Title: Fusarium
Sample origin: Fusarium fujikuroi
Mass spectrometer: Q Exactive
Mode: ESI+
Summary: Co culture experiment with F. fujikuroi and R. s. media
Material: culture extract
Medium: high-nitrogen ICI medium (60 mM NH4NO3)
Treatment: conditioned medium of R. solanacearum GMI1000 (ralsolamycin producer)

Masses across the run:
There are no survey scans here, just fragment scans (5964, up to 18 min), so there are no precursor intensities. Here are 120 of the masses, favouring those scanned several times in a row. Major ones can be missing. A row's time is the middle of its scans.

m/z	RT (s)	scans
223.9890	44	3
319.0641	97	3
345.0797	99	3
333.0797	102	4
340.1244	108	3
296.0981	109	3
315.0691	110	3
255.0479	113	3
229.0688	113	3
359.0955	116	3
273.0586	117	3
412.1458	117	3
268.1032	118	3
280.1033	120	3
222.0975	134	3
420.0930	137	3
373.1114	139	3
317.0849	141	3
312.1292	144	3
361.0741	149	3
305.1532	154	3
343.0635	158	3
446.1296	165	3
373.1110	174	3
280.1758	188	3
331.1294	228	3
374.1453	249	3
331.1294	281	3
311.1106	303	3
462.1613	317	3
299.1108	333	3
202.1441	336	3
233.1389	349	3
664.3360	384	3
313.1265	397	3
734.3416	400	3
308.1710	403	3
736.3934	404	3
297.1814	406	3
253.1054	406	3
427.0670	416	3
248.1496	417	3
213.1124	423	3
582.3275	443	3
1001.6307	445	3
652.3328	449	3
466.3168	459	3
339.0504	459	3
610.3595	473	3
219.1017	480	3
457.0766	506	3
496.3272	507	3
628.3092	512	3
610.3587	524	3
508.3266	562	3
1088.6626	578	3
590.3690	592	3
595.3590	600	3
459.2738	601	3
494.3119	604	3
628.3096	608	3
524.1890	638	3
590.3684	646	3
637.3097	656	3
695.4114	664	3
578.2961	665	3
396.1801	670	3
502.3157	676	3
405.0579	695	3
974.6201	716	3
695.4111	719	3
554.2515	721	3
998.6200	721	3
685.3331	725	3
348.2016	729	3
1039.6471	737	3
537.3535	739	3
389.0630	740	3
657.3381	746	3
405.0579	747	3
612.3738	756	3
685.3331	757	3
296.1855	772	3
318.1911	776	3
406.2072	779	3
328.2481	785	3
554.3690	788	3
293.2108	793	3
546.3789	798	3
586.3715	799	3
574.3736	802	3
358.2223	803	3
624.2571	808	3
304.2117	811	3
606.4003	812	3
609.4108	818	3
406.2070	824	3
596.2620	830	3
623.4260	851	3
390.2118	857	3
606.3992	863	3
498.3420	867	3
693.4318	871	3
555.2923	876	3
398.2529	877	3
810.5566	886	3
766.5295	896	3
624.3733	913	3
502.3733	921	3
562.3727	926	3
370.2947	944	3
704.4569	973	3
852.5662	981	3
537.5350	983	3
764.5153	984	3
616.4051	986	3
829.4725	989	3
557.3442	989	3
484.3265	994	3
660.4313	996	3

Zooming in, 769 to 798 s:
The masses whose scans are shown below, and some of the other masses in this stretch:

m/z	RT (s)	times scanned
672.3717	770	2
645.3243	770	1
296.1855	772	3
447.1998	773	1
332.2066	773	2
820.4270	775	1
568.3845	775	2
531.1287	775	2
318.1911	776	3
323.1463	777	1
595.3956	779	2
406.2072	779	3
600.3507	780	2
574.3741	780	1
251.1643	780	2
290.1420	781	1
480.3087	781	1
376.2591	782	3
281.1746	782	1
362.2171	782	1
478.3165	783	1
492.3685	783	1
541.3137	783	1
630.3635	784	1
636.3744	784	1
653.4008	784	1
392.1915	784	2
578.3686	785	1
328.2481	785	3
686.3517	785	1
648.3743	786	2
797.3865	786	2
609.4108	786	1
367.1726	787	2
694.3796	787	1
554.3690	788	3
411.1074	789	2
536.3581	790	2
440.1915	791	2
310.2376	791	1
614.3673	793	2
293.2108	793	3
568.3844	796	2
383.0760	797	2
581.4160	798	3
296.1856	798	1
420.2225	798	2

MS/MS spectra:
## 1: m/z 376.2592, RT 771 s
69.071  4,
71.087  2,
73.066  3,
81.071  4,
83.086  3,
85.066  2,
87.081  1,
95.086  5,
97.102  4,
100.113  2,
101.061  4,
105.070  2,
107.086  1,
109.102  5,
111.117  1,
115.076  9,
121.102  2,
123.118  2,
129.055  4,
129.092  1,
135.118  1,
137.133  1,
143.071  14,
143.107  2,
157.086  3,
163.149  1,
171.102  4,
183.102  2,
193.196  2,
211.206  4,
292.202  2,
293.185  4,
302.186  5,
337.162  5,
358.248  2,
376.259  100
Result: Ion C21H34N3O3+, likely [M+H]+ of C21H33N3O3; structure open.
Ranked candidates for C21H33N3O3 [M+H]+: CC(C)(C)C(=O)Nc1cc(NC(=O)C(C)(C)C)cc(NC(=O)C(C)(C)C)c1 44%; none of these 56%

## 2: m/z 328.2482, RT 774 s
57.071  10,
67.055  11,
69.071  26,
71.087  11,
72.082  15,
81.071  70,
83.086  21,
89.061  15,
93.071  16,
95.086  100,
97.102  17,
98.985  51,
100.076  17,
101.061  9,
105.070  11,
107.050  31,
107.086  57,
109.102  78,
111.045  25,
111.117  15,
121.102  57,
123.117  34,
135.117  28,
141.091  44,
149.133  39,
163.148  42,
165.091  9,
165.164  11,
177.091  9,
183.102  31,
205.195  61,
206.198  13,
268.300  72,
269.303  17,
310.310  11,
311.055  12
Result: Ion C18H34NO4+, likely [M+NH4]+ of C18H30O4; structure open.

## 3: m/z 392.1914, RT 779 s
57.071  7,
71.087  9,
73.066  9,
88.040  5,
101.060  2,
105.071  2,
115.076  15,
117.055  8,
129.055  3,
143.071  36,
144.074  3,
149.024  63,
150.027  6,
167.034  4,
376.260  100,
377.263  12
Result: Ion C17H30NO9+, likely [M+NH4]+ of C17H26O9; structure open.

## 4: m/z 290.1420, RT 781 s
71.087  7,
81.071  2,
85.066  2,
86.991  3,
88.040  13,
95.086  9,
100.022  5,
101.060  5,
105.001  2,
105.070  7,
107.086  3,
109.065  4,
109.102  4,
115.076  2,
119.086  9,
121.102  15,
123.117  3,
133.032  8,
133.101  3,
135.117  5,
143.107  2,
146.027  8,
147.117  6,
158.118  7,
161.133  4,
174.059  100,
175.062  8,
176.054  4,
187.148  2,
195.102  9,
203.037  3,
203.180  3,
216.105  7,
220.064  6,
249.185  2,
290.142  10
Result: Ion C13H24NO4S+, likely [M+H]+ of C13H23NO4S; structure open. Likely class: Carboxylic acids and derivatives.

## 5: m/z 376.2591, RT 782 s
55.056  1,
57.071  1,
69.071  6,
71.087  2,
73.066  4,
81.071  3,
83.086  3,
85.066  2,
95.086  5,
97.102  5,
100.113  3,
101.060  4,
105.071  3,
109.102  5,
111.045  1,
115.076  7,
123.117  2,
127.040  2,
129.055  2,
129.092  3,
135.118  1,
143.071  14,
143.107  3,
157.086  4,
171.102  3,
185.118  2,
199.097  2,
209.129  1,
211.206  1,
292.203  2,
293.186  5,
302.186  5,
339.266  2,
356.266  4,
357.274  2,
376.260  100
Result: Ion C21H34N3O3+, likely [M+H]+ of C21H33N3O3; structure open.
Ranked candidates for C21H33N3O3 [M+H]+: CC(C)(C)C(=O)Nc1cc(NC(=O)C(C)(C)C)cc(NC(=O)C(C)(C)C)c1 44%; none of these 56%

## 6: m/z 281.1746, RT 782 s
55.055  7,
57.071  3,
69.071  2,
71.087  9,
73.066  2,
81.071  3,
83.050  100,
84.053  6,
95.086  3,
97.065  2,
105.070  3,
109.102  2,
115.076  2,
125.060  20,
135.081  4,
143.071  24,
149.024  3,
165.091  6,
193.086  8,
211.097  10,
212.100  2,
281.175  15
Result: Composition C16H25O4+; not identified further.

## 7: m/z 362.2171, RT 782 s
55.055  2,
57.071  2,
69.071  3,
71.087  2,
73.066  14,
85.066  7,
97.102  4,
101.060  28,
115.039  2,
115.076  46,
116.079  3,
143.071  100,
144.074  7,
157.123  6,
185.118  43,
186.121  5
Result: Ion C17H32NO7+, likely [M+NH4]+ of C17H28O7; structure open.

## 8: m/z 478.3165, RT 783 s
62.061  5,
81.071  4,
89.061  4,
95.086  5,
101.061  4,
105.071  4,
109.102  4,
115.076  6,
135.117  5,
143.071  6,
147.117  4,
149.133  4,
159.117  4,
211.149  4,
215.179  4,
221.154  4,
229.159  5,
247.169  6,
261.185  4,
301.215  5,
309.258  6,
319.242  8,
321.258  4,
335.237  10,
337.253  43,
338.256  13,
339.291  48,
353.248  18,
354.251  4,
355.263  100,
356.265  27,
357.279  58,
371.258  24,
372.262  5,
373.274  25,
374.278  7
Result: Best ion formula, uncertain: C27H44NO6+.

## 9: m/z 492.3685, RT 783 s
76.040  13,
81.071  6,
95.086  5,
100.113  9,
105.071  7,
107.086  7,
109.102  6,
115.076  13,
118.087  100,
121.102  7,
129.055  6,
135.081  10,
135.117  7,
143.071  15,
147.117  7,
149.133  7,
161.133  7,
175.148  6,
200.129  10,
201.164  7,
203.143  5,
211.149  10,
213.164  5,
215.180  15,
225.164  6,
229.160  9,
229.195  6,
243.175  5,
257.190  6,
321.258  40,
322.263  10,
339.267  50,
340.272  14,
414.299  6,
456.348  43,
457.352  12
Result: Ion C29H50NO5+, likely [M+H]+ of C29H49NO5; structure open. Likely class: Steroids and steroid derivatives.

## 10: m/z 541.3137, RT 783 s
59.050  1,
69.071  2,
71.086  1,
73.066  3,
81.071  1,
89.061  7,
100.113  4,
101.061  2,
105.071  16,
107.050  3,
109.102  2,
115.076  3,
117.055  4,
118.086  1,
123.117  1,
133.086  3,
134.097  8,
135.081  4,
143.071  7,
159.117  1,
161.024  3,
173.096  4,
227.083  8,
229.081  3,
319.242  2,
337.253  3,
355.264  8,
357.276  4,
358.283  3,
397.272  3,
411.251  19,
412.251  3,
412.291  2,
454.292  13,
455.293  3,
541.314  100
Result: Ion C30H46NaO7+, likely [M+Na]+ of C30H46O7; structure open. A better scan would help confirm this.
Ranked candidates for C30H46O7 [M+Na]+: Cucurbitacin F, CC(C)(O)C=CC(=O)C(C)(O)C1C(O)CC2(C)C3CC=C4C(CC(O)C(O)C4(C)C)C3(C)C(=O)CC12C 11%; none of these 89%

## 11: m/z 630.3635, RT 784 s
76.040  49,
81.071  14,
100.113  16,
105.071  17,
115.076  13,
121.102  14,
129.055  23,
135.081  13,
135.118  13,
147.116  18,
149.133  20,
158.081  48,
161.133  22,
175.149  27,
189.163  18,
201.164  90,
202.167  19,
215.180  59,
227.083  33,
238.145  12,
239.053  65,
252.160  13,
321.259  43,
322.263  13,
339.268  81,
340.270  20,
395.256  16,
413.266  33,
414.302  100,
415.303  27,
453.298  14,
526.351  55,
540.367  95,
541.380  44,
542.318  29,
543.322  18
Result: Fragments with one fitting formula: 161.133 C12H17+, 149.133 C11H17+, 129.055 C6H9O3+, 105.071 C8H9+, 100.113 C6H14N+. Formula: undetermined. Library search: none.

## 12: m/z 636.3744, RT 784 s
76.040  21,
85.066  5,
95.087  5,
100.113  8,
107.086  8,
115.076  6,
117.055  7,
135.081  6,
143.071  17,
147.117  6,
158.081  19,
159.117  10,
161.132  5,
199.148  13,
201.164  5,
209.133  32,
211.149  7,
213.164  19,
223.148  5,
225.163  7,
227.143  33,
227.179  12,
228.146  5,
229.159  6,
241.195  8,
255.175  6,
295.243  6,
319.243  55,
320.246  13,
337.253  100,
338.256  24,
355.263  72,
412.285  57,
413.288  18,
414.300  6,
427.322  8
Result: Best ion formula, uncertain: C34H54NO10+.

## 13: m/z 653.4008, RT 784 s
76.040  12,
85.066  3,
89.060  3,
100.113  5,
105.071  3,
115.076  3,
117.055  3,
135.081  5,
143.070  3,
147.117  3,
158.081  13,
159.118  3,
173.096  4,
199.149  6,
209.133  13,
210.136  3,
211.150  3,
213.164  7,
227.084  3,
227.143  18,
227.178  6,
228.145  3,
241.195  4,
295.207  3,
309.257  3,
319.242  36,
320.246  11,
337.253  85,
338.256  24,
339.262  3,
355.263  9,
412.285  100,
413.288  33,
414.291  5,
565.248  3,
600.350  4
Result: Fragments with one fitting formula: 135.081 C9H11O+. Tentative formulas, best first: C34H57N2O10+, score 0.22. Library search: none.

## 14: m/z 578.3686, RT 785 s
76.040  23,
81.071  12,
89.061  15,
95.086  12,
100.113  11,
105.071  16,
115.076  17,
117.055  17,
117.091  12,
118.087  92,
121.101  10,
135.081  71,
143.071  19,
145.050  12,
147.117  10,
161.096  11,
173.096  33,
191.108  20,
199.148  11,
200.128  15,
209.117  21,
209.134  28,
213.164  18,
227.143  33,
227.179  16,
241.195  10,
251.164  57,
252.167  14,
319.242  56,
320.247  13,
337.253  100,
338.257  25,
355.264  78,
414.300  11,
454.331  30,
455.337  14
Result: Ion C32H52NO8+, likely [M+H]+ of C32H51NO8; structure open. Likely class: Steroids and steroid derivatives.

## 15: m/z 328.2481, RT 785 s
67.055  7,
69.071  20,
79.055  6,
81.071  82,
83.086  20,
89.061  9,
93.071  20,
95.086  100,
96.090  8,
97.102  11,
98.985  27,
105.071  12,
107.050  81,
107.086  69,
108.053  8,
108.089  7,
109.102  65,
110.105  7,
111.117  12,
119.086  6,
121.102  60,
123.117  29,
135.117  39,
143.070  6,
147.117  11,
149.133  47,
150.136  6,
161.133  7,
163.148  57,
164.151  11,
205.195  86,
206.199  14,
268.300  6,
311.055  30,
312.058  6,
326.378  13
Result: Ion C18H34NO4+, likely [M+NH4]+ of C18H30O4; structure open.

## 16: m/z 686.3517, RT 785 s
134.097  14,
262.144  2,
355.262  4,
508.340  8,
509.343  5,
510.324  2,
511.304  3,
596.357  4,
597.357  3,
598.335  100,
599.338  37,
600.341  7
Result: Fragments with one fitting formula: 134.097 C9H12N+. Tentative formulas, best first: C32H57NNaO11S+, score 0.20. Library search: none.

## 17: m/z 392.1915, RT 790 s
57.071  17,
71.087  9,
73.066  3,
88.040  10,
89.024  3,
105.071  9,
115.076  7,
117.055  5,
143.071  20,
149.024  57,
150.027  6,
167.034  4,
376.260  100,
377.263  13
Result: Ion C17H30NO9+, likely [M+NH4]+ of C17H26O9; structure open. Some main peaks are unassigned, so the spectrum may be mixed.

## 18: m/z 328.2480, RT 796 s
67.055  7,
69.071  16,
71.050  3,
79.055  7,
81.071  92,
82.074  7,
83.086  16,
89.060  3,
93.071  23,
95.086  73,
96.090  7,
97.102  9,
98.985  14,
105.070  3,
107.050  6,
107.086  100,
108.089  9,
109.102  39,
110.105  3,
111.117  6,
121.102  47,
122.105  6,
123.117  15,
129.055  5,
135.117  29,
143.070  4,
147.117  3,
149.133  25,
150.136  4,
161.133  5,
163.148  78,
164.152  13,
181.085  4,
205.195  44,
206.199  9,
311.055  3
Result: Ion C18H34NO4+, likely [M+NH4]+ of C18H30O4; structure open.

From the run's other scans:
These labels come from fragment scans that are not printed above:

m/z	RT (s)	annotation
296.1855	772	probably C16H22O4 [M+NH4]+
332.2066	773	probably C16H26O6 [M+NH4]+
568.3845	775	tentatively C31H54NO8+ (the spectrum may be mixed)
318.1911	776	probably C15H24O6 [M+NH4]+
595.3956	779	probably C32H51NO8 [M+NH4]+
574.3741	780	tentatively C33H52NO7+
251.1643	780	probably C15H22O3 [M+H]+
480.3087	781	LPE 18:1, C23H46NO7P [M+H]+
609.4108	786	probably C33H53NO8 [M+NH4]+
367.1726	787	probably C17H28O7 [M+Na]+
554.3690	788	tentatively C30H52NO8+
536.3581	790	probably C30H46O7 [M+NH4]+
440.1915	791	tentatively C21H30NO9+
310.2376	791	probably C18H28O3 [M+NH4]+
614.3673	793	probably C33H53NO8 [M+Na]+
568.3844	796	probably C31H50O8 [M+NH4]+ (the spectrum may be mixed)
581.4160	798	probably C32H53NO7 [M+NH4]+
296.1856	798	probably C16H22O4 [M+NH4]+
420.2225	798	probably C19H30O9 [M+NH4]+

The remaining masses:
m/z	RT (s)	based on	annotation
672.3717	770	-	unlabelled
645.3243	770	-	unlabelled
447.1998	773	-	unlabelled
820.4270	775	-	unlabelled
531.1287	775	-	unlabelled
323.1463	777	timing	probably [M+Na]+ of the molecule that gives 318.1911 (C15H24O6)
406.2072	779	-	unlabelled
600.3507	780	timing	probably [M+Na]+ of the molecule that gives 595.3956 (C32H51NO8)
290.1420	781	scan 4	probably C13H23NO4S [M+H]+
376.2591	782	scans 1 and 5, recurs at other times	probably C21H33N3O3 [M+H]+ (perhaps background, or a peak's tail)
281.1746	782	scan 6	C16H25O4+
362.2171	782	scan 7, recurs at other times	probably C17H28O7 [M+NH4]+ (perhaps background, or a peak's tail)
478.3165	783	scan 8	tentatively C27H44NO6+
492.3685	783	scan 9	probably C29H49NO5 [M+H]+
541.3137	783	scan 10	probably C30H46O7 [M+Na]+
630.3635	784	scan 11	unlabelled
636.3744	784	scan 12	tentatively C34H54NO10+
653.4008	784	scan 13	unlabelled
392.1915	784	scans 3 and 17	probably C17H26O9 [M+NH4]+
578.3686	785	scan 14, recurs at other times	probably C32H51NO8 [M+H]+ (perhaps background, or a peak's tail)
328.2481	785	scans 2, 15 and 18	probably C18H30O4 [M+NH4]+
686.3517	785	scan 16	unlabelled
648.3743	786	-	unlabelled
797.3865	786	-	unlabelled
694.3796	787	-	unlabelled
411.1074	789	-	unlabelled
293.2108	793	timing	probably [M+H]+ of the molecule that gives 310.2376 (C18H28O3)
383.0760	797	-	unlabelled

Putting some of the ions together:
- At 776 s, 2 masses probably come from one molecule, C15H24O6: 318.1911 [M+NH4]+ and 323.1463 [M+Na]+.
- At 779 s, 2 masses probably come from one molecule, C32H51NO8: 595.3956 [M+NH4]+ and 600.3507 [M+Na]+.
- At 791 s, 2 masses probably come from one molecule, C18H28O3: 310.2376 [M+NH4]+ and 293.2108 [M+H]+.